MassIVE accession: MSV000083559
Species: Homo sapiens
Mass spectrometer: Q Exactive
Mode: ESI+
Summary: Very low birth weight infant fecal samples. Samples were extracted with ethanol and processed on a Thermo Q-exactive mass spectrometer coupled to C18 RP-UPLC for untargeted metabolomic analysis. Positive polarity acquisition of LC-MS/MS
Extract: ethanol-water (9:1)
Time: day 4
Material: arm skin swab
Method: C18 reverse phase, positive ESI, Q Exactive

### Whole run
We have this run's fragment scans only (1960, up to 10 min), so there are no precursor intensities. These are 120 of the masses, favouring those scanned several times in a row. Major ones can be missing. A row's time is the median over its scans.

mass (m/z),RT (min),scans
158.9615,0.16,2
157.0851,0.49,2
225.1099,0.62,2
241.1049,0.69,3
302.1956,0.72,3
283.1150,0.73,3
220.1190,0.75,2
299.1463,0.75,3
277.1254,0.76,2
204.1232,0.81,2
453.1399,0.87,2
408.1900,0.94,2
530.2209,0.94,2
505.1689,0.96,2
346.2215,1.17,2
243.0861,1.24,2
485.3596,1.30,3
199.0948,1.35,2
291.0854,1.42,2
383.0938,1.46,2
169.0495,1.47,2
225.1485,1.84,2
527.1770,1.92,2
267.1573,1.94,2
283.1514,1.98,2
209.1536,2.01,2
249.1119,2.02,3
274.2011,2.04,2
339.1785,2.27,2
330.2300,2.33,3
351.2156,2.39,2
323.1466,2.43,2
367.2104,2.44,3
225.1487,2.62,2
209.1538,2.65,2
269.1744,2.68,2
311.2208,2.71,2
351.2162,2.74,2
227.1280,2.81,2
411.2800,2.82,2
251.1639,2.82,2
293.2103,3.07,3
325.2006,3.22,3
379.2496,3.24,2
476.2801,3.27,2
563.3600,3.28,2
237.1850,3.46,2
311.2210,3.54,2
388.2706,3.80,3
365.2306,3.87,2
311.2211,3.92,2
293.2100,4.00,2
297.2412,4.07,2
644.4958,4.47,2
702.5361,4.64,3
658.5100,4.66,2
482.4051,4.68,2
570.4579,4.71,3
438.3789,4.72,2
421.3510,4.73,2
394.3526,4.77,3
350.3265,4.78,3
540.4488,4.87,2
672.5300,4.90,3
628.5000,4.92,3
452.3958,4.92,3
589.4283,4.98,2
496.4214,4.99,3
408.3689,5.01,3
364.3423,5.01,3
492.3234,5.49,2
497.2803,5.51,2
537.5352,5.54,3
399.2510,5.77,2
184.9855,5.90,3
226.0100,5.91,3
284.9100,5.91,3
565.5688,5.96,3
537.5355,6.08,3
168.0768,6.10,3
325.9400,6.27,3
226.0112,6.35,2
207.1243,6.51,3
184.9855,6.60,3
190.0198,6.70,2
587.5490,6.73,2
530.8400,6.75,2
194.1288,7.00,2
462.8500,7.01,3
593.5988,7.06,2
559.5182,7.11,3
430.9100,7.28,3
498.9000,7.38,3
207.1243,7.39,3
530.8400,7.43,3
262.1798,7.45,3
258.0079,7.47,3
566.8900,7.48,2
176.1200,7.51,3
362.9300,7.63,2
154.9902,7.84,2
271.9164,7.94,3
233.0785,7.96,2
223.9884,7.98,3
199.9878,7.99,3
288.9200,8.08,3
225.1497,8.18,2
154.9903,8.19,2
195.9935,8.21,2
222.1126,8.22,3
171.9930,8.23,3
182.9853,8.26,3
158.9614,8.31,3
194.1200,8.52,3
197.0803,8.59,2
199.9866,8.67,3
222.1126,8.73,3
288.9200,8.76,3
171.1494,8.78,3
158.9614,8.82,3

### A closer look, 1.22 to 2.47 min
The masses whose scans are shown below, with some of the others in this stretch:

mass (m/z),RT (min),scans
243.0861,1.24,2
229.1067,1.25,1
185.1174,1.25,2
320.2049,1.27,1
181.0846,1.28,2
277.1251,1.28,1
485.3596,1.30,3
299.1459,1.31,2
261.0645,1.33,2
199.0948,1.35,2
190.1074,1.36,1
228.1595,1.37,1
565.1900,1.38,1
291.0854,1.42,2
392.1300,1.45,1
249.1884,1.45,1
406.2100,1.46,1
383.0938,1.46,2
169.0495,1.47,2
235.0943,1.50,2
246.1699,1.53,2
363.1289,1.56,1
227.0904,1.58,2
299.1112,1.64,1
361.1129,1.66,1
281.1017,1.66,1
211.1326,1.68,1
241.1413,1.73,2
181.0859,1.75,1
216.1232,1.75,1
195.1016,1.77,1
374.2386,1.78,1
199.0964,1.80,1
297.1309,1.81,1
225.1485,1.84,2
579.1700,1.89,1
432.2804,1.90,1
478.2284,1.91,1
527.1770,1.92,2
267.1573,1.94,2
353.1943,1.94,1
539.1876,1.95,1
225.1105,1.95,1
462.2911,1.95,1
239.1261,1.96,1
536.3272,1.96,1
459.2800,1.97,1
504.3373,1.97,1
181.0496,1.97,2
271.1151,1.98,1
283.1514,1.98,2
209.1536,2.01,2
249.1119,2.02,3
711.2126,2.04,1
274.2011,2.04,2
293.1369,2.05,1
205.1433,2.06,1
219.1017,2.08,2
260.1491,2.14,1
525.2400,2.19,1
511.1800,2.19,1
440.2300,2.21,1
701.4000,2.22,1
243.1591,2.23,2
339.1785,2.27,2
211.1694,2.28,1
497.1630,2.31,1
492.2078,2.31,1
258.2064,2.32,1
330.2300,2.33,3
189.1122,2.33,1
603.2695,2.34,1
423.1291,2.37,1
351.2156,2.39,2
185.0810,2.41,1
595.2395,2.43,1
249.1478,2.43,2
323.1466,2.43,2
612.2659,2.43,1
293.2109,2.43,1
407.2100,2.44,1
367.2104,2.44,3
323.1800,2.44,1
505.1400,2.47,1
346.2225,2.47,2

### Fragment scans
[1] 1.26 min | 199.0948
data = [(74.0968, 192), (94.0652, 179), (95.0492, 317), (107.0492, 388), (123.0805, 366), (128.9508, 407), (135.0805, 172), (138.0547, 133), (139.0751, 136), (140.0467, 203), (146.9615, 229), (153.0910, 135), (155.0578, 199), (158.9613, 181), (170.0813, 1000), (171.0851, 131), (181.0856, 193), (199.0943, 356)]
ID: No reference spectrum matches. Formula: undetermined. Small ions: 94.0652 C6H8N+.

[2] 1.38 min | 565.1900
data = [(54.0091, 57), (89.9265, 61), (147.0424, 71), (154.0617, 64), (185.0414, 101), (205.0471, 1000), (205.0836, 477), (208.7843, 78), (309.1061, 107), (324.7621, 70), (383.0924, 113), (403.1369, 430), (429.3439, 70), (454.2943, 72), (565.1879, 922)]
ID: Ion formula probably C25H34NaO13+.
Annotated peaks:
  m/z 147.0424 C7H8NaO2+
  m/z 185.0414 C6H10NaO5+
  m/z 205.0471 C9H10NaO4+
  m/z 205.0836 C10H14NaO3+
  m/z 403.1369 C19H24NaO8+ (C6H10O5 lost)
  m/z 565.1879 precursor

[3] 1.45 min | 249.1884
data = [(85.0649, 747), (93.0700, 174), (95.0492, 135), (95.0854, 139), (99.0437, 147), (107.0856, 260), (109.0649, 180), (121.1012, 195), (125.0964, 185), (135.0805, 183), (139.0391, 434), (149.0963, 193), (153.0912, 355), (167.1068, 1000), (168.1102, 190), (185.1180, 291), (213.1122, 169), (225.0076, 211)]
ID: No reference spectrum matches. Formula: undetermined.

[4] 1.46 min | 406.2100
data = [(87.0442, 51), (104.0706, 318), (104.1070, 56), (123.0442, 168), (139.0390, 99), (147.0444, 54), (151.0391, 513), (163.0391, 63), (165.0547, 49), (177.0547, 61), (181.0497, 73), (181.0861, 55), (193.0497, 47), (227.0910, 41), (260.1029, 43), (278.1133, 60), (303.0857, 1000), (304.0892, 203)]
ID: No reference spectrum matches. Formula: undetermined. Small ions: 104.1070 C5H14NO+, 104.0706 C4H10NO2+, 87.0442 C4H7O2+.

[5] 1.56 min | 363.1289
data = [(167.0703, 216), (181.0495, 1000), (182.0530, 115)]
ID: Likely formula C15H22O10 ([M+H]+, ion C15H23O10+).
Annotated peaks:
  m/z 167.0703 C9H11O3+ (C6H12O7 lost)
  m/z 181.0495 C9H9O4+ (C6H14O6 lost)
Possible structures for C15H22O10 [M+H]+ (probability):
  2,3,4,5,6-pentahydroxyhexyl 4-hydroxy-3,5-dimethoxybenzoate, COc1cc(C(=O)OCC(O)C(O)C(O)C(O)CO)cc(OC)c1O 0.49
  COc1cc(C(=O)C(O)C(O)C(O)C(O)C(O)CO)cc(OC)c1O (in silico) 0.04
  not listed 0.47

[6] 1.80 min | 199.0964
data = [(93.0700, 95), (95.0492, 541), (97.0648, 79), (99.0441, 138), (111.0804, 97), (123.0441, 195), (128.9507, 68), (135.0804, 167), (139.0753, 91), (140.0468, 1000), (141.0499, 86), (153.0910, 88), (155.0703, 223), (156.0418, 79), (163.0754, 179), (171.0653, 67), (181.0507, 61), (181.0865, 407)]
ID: Ion formula C10H15O4+; adduct and structure open. This scan alone may not settle the call.
Annotated peaks:
  m/z 93.0700 C7H9+ (C3H6O4 lost)
  m/z 95.0492 C6H7O+ (C4H8O3 lost)
  m/z 97.0648 C6H9O+ (C4H6O3 lost)
  m/z 99.0441 C5H7O2+ (C5H8O2 lost)
  m/z 111.0804 C7H11O+ (C3H4O3 lost)
  m/z 123.0441 C7H7O2+ (C3H8O2 lost)
  m/z 135.0804 C9H11O+ (CH2O2 + H2O lost)
  m/z 139.0753 C8H11O2+ (C2H4O2 lost)
  m/z 140.0468 C7H8O3+•
  m/z 153.0910 C9H13O2+ (CH2O2 lost)
  m/z 155.0703 C8H11O3+ (C2H4O lost)
  m/z 163.0754 C10H11O2+ (2 H2O lost)
  m/z 171.0653 C8H11O4+ (C2H4 lost)
  m/z 181.0865 C10H13O3+ (H2O lost)

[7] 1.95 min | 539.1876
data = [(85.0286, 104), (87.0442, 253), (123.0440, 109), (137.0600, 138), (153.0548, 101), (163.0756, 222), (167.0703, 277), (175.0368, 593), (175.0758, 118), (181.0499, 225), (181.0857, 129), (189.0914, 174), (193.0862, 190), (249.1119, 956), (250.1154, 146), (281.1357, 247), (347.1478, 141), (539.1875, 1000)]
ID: Likely formula C27H32O10 ([M+Na]+, ion C27H32NaO10+). Another ion of the same compound would help confirm this.
Annotated peaks:
  m/z 85.0286 C4H5O2+
  m/z 87.0442 C4H7O2+
  m/z 123.0440 C7H7O2+
  m/z 137.0600 C8H9O2+
  m/z 153.0548 C8H9O3+
  m/z 163.0756 C10H11O2+
  m/z 167.0703 C9H11O3+
  m/z 175.0368 C8H8NaO3+
  m/z 175.0758 C11H11O2+
  m/z 181.0499 C9H9O4+
  m/z 181.0857 C10H13O3+
  m/z 189.0914 C12H13O2+
  m/z 193.0862 C11H13O3+
  m/z 249.1119 C14H17O4+
  m/z 281.1357 C13H22NaO5+
  m/z 539.1875 precursor

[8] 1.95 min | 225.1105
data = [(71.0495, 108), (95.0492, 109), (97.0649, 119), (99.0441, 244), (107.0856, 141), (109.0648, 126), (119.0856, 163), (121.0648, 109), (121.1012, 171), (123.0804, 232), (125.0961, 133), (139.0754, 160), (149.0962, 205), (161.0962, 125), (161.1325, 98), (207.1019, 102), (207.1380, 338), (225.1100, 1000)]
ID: Ion formula probably C10H18NaO4+. The call may need more than this one scan.
Annotated peaks:
  m/z 71.0495 C4H7O+ (C6H11NaO3 lost)
  m/z 95.0492 C6H7O+
  m/z 97.0649 C6H9O+ (C4H9NaO3 lost)
  m/z 99.0441 C5H7O2+ (C5H11NaO2 lost)
  m/z 107.0856 C8H11+
  m/z 109.0648 C7H9O+
  m/z 119.0856 C9H11+
  m/z 121.0648 C8H9O+
  m/z 121.1012 C9H13+
  m/z 123.0804 C8H11O+
  m/z 125.0961 C8H13O+ (C2H5NaO3 lost)
  m/z 139.0754 C8H11O2+
  m/z 149.0962 C10H13O+
  m/z 225.1100 precursor

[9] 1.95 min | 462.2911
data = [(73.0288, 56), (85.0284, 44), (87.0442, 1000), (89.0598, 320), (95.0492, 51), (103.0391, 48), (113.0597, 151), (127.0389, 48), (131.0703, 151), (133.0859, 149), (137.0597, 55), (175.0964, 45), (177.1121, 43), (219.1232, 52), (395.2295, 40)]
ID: Likely formula C19H40O11 ([M+NH4]+, ion C19H44NO11+). Class: Organooxygen compounds.
Annotated peaks:
  m/z 73.0288 C3H5O2+
  m/z 85.0284 C4H5O2+
  m/z 87.0442 C4H7O2+
  m/z 89.0598 C4H9O2+
  m/z 95.0492 C6H7O+
  m/z 103.0391 C4H7O3+
  m/z 113.0597 C6H9O2+
  m/z 127.0389 C6H7O3+
  m/z 131.0703 C6H11O3+
  m/z 133.0859 C6H13O3+
  m/z 137.0597 C8H9O2+
  m/z 175.0964 C8H15O4+
  m/z 177.1121 C8H17O4+
  m/z 219.1232 C10H19O5+
  m/z 395.2295 C18H35O9+
Possible structures for C19H40O11 [M+NH4]+ (probability):
  COC(O)COCCOCCOCCOCCOCCOCCOCCOCCO 0.18
  OCCOCCOCCOCCOCCOCCOCCOCCOCCOCO 0.05
  not listed 0.77

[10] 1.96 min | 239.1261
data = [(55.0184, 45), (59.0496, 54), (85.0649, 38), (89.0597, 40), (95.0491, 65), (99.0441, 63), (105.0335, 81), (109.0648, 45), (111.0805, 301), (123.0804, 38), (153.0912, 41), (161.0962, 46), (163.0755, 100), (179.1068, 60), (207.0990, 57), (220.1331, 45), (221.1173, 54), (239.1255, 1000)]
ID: Ion formula probably C11H20NaO4+. The call may need more than this one scan.
Annotated peaks:
  m/z 55.0184 C3H3O+ (C8H17NaO3 lost)
  m/z 59.0496 C3H7O+ (C8H13NaO3 lost)
  m/z 85.0649 C5H9O+ (C6H11NaO3 lost)
  m/z 89.0597 C4H9O2+ (C7H11NaO2 lost)
  m/z 95.0491 C6H7O+
  m/z 99.0441 C5H7O2+ (C6H13NaO2 lost)
  m/z 105.0335 C7H5O+
  m/z 109.0648 C7H9O+
  m/z 111.0805 C7H11O+ (C4H9NaO3 lost)
  m/z 123.0804 C8H11O+
  m/z 153.0912 C9H13O2+
  m/z 161.0962 C11H13O+
  m/z 179.1068 C11H15O2+
  m/z 207.0990 C10H16NaO3+ (CH4O lost)
  m/z 239.1255 precursor

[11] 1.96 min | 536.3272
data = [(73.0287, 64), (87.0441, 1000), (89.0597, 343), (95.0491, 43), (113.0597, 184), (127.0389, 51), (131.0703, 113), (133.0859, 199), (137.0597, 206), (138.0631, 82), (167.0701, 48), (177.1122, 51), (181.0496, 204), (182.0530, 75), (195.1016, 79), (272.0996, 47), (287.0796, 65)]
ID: Likely formula C22H46O13 ([M+NH4]+, ion C22H50NO13+).
Annotated peaks:
  m/z 73.0287 C3H5O2+
  m/z 87.0441 C4H7O2+
  m/z 89.0597 C4H9O2+
  m/z 95.0491 C6H7O+
  m/z 113.0597 C6H9O2+
  m/z 127.0389 C6H7O3+
  m/z 131.0703 C6H11O3+
  m/z 133.0859 C6H13O3+
  m/z 137.0597 C8H9O2+
  m/z 167.0701 C9H11O3+
  m/z 177.1122 C8H17O4+
  m/z 181.0496 C9H9O4+
  m/z 195.1016 C11H15O3+

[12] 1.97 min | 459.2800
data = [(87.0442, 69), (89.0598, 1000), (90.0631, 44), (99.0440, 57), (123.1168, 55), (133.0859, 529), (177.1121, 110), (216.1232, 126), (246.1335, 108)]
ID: Likely decaethylene glycol, OCCOCCOCCOCCOCCOCCOCCOCCOCCOCCO (C20H42O11, [M+H]+). Class: Organooxygen compounds.
Annotated peaks:
  m/z 87.0442 C4H7O2+
  m/z 89.0598 C4H9O2+
  m/z 99.0440 C5H7O2+
  m/z 123.1168 C9H15+
  m/z 133.0859 C6H13O3+
  m/z 177.1121 C8H17O4+
Possible structures for C20H42O11 [M+H]+ (probability):
  decaethylene glycol, OCCOCCOCCOCCOCCOCCOCCOCCOCCOCCO 0.75
  not listed 0.25

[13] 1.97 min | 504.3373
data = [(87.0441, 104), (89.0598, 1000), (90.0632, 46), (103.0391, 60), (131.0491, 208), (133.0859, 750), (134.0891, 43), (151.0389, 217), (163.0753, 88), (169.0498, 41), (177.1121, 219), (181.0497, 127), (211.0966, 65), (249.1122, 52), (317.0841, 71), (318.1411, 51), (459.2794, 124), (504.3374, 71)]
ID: Tentatively CCOCCOCCOCCOCCOCCOCCOCCOCCOCCOCCO (C22H46O11, [M+NH4]+). Class: Organooxygen compounds.
Annotated peaks:
  m/z 87.0441 C4H7O2+
  m/z 89.0598 C4H9O2+
  m/z 103.0391 C4H7O3+
  m/z 131.0491 C9H7O+
  m/z 133.0859 C6H13O3+
  m/z 151.0389 C8H7O3+
  m/z 163.0753 C10H11O2+
  m/z 169.0498 C8H9O4+
  m/z 177.1121 C8H17O4+
  m/z 181.0497 C9H9O4+
  m/z 211.0966 C11H15O4+
  m/z 249.1122 C14H17O4+
  m/z 318.1411 C10H24NO10+ (C12H26O lost)
  m/z 459.2794 C20H43O11+ (C2H7N lost)
  m/z 504.3374 precursor
Possible structures for C22H46O11 [M+NH4]+ (probability):
  CCOCCOCCOCCOCCOCCOCCOCCOCCOCCOCCO 0.59
  OCCOCCOCCOCCOCCCCOCCOCCOCCOCCOCCO 0.03
  not listed 0.38

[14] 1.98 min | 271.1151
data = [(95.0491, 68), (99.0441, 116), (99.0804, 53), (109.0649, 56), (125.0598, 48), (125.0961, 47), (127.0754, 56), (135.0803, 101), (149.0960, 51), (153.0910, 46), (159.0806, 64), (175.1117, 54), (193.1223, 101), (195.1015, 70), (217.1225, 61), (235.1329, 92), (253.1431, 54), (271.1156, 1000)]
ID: Tentatively the lipid MG 8:1;O2 (C11H20O6, [M+Na]+). Another ion of the same compound would help confirm this.
Annotated peaks:
  m/z 95.0491 C6H7O+
  m/z 99.0441 C5H7O2+ (C6H13NaO4 lost)
  m/z 99.0804 C6H11O+ (C5H9NaO5 lost)
  m/z 109.0649 C7H9O+
  m/z 125.0598 C7H9O2+
  m/z 125.0961 C8H13O+ (C3H7NaO5 lost)
  m/z 127.0754 C7H11O2+ (C4H9NaO4 lost)
  m/z 135.0803 C9H11O+
  m/z 149.0960 C10H13O+
  m/z 153.0910 C9H13O2+
  m/z 195.1015 C11H15O3+
  m/z 271.1156 precursor

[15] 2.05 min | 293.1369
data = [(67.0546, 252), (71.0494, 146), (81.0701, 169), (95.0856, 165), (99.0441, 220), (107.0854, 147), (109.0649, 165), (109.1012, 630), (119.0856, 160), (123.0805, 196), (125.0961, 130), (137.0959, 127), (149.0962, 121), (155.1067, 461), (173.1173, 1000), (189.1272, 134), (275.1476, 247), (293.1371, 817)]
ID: Ion formula probably C14H22NaO5+. Another ion of the same compound would help confirm this.
Annotated peaks:
  m/z 67.0546 C5H7+
  m/z 71.0494 C4H7O+
  m/z 81.0701 C6H9+
  m/z 95.0856 C7H11+ (C7H11NaO5 lost)
  m/z 99.0441 C5H7O2+ (C9H15NaO3 lost)
  m/z 107.0854 C8H11+ (C6H11NaO5 lost)
  m/z 109.0649 C7H9O+ (C7H13NaO4 lost)
  m/z 109.1012 C8H13+ (C6H9NaO5 lost)
  m/z 119.0856 C9H11+ (C5H11NaO5 lost)
  m/z 123.0805 C8H11O+ (C6H11NaO4 lost)
  m/z 125.0961 C8H13O+ (C6H9NaO4 lost)
  m/z 137.0959 C9H13O+ (C5H9NaO4 lost)
  m/z 149.0962 C10H13O+ (C4H9NaO4 lost)
  m/z 155.1067 C9H15O2+ (C5H7NaO3 lost)
  m/z 173.1173 C9H17O3+ (C5H5NaO2 lost)
  m/z 189.1272 C13H17O+
  m/z 293.1371 precursor

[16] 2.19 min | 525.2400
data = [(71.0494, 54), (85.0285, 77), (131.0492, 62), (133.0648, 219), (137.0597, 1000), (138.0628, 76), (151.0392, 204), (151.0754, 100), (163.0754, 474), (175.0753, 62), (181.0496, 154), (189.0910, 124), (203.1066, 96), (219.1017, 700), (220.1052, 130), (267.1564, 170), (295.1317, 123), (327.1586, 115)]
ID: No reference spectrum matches. Formula: undetermined. Small ions: 85.0285 C4H5O2+, 71.0494 C4H7O+.

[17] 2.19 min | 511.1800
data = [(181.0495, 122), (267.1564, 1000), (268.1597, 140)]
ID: Ion formula probably C24H31O12+. This scan alone may not settle the call.

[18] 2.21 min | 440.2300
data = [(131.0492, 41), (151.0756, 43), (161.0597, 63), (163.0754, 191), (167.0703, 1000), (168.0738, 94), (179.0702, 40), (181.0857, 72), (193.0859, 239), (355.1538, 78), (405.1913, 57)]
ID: Tentatively 5,5'-Dimethoxysecoisolariciresinol, COc1cc(CC(CO)C(CO)Cc2cc(OC)c(O)c(OC)c2)cc(OC)c1O (C22H30O8, [M+NH4]+). Class: Dibenzylbutane lignans.
Annotated peaks:
  m/z 131.0492 C9H7O+
  m/z 151.0756 C9H11O2+
  m/z 161.0597 C10H9O2+
  m/z 163.0754 C10H11O2+
  m/z 167.0703 C9H11O3+
  m/z 179.0702 C10H11O3+
  m/z 181.0857 C10H13O3+
  m/z 193.0859 C11H13O3+
  m/z 355.1538 C21H23O5+
  m/z 405.1913 C22H29O7+ (H2O + NH3 lost)
Possible structures for C22H30O8 [M+NH4]+ (probability):
  5,5'-Dimethoxysecoisolariciresinol, COc1cc(CC(CO)C(CO)Cc2cc(OC)c(O)c(OC)c2)cc(OC)c1O 0.53
  not listed 0.47

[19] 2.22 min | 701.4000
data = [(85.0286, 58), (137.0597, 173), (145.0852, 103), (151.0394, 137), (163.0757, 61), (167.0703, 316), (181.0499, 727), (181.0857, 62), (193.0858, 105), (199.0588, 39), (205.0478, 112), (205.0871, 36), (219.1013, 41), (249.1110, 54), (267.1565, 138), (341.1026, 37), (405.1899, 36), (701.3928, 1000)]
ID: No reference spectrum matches. Formula candidates: C41H58NaO8+ 0.08. Small ions: 85.0286 C4H5O2+.

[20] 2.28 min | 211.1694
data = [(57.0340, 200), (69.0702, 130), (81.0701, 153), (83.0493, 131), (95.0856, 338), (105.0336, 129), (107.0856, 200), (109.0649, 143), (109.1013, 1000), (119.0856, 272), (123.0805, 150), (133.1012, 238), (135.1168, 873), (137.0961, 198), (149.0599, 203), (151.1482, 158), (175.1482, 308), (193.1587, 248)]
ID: Ion formula C13H23O2+; adduct and structure open.
Annotated peaks:
  m/z 57.0340 C3H5O+ (C10H18O lost)
  m/z 69.0702 C5H9+ (C8H14O2 lost)
  m/z 81.0701 C6H9+ (C7H14O2 lost)
  m/z 83.0493 C5H7O+ (C8H16O lost)
  m/z 95.0856 C7H11+ (C6H12O2 lost)
  m/z 107.0856 C8H11+ (C5H12O2 lost)
  m/z 109.0649 C7H9O+ (C6H14O lost)
  m/z 109.1013 C8H13+ (C5H10O2 lost)
  m/z 123.0805 C8H11O+ (C5H12O lost)
  m/z 133.1012 C10H13+
  m/z 135.1168 C10H15+ (C3H8O2 lost)
  m/z 137.0961 C9H13O+ (C4H10O lost)
  m/z 151.1482 C11H19+ (C2H4O2 lost)
  m/z 175.1482 C13H19+ (2 H2O lost)
  m/z 193.1587 C13H21O+ (H2O lost)

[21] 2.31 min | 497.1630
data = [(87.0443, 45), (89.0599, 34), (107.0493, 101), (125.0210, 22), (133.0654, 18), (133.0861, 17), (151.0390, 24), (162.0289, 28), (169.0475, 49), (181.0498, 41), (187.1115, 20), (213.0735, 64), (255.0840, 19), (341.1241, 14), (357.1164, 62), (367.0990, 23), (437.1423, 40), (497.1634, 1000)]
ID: Likely formula C21H30O12 ([M+Na]+, ion C21H30NaO12+).
Annotated peaks:
  m/z 87.0443 C4H7O2+
  m/z 89.0599 C4H9O2+
  m/z 107.0493 C7H7O+
  m/z 125.0210 C4H6NaO3+
  m/z 133.0654 C9H9O+
  m/z 133.0861 C6H13O3+
  m/z 151.0390 C8H7O3+
  m/z 162.0289 C7H7NaO3+•
  m/z 169.0475 C6H10NaO4+
  m/z 181.0498 C9H9O4+
  m/z 187.1115 C13H15O+
  m/z 213.0735 C8H14NaO5+
  m/z 255.0840 C10H16NaO6+
  m/z 341.1241 C16H21O8+ (C5H9NaO4 lost)
  m/z 367.0990 C15H20NaO9+ (C6H10O3 lost)
  m/z 437.1423 C19H26NaO10+ (C2H4O2 lost)
  m/z 497.1634 precursor

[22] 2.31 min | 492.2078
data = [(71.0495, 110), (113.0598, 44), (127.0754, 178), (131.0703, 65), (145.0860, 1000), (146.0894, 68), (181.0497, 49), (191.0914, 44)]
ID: Comes out with scan 21, and the two masses fit one molecule, C21H30O12, as [M+Na]+ there and [M+NH4]+ here. The ion is then C21H34NO12+.
Annotated peaks:
  m/z 71.0495 C4H7O+
  m/z 113.0598 C6H9O2+
  m/z 127.0754 C7H11O2+
  m/z 131.0703 C6H11O3+
  m/z 145.0860 C7H13O3+
  m/z 181.0497 C9H9O4+
  m/z 191.0914 C8H15O5+

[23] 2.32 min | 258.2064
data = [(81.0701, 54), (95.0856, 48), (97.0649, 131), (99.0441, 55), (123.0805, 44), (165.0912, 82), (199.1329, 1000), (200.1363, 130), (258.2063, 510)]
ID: Ion formula C14H28NO3+; adduct and structure open.
Annotated peaks:
  m/z 81.0701 C6H9+ (C8H19NO3 lost)
  m/z 95.0856 C7H11+ (C7H17NO3 lost)
  m/z 97.0649 C6H9O+ (C8H19NO2 lost)
  m/z 99.0441 C5H7O2+ (C9H21NO lost)
  m/z 123.0805 C8H11O+
  m/z 199.1329 C11H19O3+ (C3H9N lost)
  m/z 258.2063 precursor
Possible structures for C14H28NO3 [M]+ (probability):
  CC(=O)CCCCCCC(=O)OCC[N+](C)(C)C (in silico) 0.12
  C[N+](C)(C)CCOC(=O)CCCCCCCC=O (in silico) 0.05
  not listed 0.83

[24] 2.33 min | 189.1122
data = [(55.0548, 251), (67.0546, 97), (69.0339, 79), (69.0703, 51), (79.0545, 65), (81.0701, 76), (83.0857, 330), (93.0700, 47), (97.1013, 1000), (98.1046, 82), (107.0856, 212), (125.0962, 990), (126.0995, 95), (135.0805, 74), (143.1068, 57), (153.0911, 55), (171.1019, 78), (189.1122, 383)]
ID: Ion formula C9H17O4+; adduct and structure open. Class: Fatty Acyls.
Annotated peaks:
  m/z 55.0548 C4H7+ (C5H10O4 lost)
  m/z 67.0546 C5H7+ (C4H10O4 lost)
  m/z 69.0339 C4H5O+ (C5H12O3 lost)
  m/z 69.0703 C5H9+ (C4H8O4 lost)
  m/z 79.0545 C6H7+
  m/z 81.0701 C6H9+ (C3H8O4 lost)
  m/z 83.0857 C6H11+ (C3H6O4 lost)
  m/z 93.0700 C7H9+
  m/z 97.1013 C7H13+ (C2H4O4 lost)
  m/z 107.0856 C8H11+
  m/z 125.0962 C8H13O+ (CH2O2 + H2O lost)
  m/z 135.0805 C9H11O+ (3 H2O lost)
  m/z 143.1068 C8H15O2+ (CH2O2 lost)
  m/z 153.0911 C9H13O2+ (2 H2O lost)
  m/z 171.1019 C9H15O3+ (H2O lost)
  m/z 189.1122 precursor

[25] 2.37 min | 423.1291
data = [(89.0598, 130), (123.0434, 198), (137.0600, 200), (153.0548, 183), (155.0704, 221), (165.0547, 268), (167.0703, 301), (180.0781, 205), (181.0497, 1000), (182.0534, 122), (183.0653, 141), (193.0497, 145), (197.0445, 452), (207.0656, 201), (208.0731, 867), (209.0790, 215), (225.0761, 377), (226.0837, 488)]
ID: Likely formula C20H22O10 ([M+H]+, ion C20H23O10+).
Annotated peaks:
  m/z 89.0598 C4H9O2+
  m/z 123.0434 C7H7O2+
  m/z 137.0600 C8H9O2+
  m/z 153.0548 C8H9O3+
  m/z 155.0704 C8H11O3+
  m/z 165.0547 C9H9O3+
  m/z 167.0703 C9H11O3+
  m/z 180.0781 C10H12O3+•
  m/z 181.0497 C9H9O4+
  m/z 183.0653 C9H11O4+
  m/z 193.0497 C10H9O4+
  m/z 197.0445 C9H9O5+
  m/z 207.0656 C11H11O4+
  m/z 208.0731 C11H12O4+•
  m/z 225.0761 C11H13O5+ (C9H10O5 lost)
  m/z 226.0837 C11H14O5+•
Possible structures for C20H22O10 [M+H]+ (probability):
  COc1cc(C(=O)C(CO)Oc2c(OC)cc(C(=O)O)cc2OC)cc(OC)c1O 0.47
  not listed 0.53

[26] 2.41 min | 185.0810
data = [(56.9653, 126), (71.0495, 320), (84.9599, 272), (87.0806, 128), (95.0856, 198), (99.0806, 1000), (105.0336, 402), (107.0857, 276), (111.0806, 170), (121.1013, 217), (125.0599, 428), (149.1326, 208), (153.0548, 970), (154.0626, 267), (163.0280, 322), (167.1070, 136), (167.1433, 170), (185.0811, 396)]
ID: Likely formula C9H12O4 ([M+H]+, ion C9H13O4+).
Annotated peaks:
  m/z 71.0495 C4H7O+ (C5H6O3 lost)
  m/z 87.0806 C5H11O+ (C4H2O3 lost)
  m/z 95.0856 C7H11+ (C2H2O4 lost)
  m/z 99.0806 C6H11O+ (C3H2O3 lost)
  m/z 105.0336 C7H5O+
  m/z 107.0857 C8H11+ (CH2O4 lost)
  m/z 111.0806 C7H11O+ (C2H2O3 lost)
  m/z 125.0599 C7H9O2+ (C2H4O2 lost)
  m/z 153.0548 C8H9O3+ (CH4O lost)
  m/z 154.0626 C8H10O3+•
  m/z 185.0811 precursor

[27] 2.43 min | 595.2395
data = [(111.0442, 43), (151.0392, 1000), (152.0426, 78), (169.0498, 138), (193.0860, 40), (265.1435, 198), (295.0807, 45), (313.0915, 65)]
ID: Ion formula probably C29H39O13+.
Annotated peaks:
  m/z 111.0442 C6H7O2+
  m/z 151.0392 C8H7O3+
  m/z 169.0498 C8H9O4+
  m/z 193.0860 C11H13O3+
  m/z 265.1435 C15H21O4+
  m/z 295.0807 C14H15O7+
  m/z 313.0915 C14H17O8+

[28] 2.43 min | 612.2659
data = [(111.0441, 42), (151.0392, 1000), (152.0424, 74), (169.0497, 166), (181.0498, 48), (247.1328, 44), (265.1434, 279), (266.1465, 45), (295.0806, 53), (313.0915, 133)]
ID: Likely formula C29H38O13 ([M+NH4]+, ion C29H42NO13+).
Annotated peaks:
  m/z 111.0441 C6H7O2+
  m/z 151.0392 C8H7O3+
  m/z 169.0497 C8H9O4+
  m/z 181.0498 C9H9O4+
  m/z 247.1328 C15H19O3+
  m/z 265.1434 C15H21O4+
  m/z 295.0806 C14H15O7+
  m/z 313.0915 C14H17O8+
Possible structures for C29H38O13 [M+NH4]+ (probability):
  COc1cc(C(=O)OCC2OC(OC3CC4(C)COC(C)(C3)C4(O)C=CC(C)=CC(=O)O)C(O)C(O)C2O)ccc1O 0.44
  not listed 0.56

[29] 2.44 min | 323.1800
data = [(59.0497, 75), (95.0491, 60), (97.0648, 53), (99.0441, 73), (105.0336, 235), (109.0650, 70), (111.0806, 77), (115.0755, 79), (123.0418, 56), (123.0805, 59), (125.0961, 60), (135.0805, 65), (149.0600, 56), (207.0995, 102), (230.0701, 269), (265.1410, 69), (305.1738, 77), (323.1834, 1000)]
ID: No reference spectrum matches. Formula: undetermined. Small ions: 115.0755 C6H11O2+, 109.0650 C7H9O+, 59.0497 C3H7O+.

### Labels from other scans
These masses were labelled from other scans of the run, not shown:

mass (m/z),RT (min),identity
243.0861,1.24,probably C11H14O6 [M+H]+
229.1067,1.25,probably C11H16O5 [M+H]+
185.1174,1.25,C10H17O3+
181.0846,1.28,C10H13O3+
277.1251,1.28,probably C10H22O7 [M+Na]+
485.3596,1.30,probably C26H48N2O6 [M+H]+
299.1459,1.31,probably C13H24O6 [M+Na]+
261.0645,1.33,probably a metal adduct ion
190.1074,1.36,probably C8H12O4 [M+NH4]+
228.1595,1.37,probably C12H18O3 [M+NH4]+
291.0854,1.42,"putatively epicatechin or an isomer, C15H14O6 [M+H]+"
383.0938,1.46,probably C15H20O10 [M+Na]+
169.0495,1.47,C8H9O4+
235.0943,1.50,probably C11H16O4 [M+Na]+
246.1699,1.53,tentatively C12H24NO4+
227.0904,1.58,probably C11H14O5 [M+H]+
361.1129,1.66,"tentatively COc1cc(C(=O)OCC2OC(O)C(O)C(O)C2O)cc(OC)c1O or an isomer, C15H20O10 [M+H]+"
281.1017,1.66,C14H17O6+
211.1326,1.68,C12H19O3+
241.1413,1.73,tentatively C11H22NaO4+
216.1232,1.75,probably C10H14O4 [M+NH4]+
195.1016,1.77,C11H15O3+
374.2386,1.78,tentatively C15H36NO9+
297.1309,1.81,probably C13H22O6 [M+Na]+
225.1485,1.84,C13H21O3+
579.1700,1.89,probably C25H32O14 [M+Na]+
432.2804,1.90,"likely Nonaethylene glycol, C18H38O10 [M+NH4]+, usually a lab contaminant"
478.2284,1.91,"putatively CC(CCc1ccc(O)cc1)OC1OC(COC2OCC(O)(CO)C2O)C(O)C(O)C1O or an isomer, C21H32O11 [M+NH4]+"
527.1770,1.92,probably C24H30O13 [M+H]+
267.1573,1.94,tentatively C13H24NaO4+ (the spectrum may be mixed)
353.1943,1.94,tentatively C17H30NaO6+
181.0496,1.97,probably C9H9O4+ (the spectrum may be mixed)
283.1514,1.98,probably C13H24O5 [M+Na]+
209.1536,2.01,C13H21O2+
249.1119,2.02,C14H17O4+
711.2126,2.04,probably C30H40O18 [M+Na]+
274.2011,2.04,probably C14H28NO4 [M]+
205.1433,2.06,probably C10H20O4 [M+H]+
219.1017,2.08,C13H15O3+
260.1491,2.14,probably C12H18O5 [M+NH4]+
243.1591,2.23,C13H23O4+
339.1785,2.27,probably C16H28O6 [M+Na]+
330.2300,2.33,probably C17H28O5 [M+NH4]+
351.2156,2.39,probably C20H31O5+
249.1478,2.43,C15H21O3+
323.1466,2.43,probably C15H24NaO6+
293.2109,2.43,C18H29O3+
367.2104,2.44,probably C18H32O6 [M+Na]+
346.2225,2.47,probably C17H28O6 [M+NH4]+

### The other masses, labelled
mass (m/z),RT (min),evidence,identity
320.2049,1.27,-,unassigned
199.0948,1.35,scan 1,unassigned
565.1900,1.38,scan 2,tentatively C25H34NaO13+
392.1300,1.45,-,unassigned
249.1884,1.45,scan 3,unassigned
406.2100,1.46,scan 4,unassigned
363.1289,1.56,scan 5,probably C15H22O10 [M+H]+
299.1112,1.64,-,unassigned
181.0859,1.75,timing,probably [M+H-H2O]+ of the molecule that gives 216.1232 (C10H14O4)
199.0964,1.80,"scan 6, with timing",probably [M+H]+ of the molecule that gives 216.1232 (C10H14O4)
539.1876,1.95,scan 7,probably C27H32O10 [M+Na]+
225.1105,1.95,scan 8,tentatively C10H18NaO4+
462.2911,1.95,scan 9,probably C19H40O11 [M+NH4]+
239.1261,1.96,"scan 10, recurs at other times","tentatively C11H20NaO4+ (perhaps background, or a peak's tail)"
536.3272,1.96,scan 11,probably C22H46O13 [M+NH4]+
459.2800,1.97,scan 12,"likely decaethylene glycol, C20H42O11 [M+H]+, usually a lab contaminant"
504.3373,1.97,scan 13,"tentatively CCOCCOCCOCCOCCOCCOCCOCCOCCOCCOCCO, C22H46O11 [M+NH4]+, usually a lab contaminant"
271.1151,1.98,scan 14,"tentatively MG 8:1;O2, C11H20O6 [M+Na]+"
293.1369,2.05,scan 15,tentatively C14H22NaO5+
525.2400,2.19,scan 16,unassigned
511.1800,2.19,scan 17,tentatively C24H31O12+
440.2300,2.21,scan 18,"tentatively 5,5'-Dimethoxysecoisolariciresinol, C22H30O8 [M+NH4]+"
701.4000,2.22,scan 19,unassigned
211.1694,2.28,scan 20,C13H23O2+
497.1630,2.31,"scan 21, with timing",probably [M+Na]+ of the molecule that gives 492.2078 (C21H30O12)
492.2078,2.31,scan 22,probably C21H30O12 [M+NH4]+
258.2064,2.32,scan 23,C14H28NO3+
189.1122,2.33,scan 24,C9H17O4+
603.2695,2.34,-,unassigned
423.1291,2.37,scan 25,probably C20H22O10 [M+H]+
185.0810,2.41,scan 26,probably C9H12O4 [M+H]+
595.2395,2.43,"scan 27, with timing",probably [M+H]+ of the molecule that gives 612.2659 (C29H38O13)
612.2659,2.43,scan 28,probably C29H38O13 [M+NH4]+
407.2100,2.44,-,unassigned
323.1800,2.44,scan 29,unassigned
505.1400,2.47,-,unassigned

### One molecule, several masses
- At 1.75 min, 3 masses probably come from one molecule, C10H14O4: 216.1232 [M+NH4]+, 199.0964 [M+H]+ and 181.0859 [M+H-H2O]+.
- At 2.31 min, 2 masses probably come from one molecule, C21H30O12: 492.2078 [M+NH4]+ and 497.1630 [M+Na]+.
- At 2.43 min, 2 masses probably come from one molecule, C29H38O13: 612.2659 [M+NH4]+ and 595.2395 [M+H]+.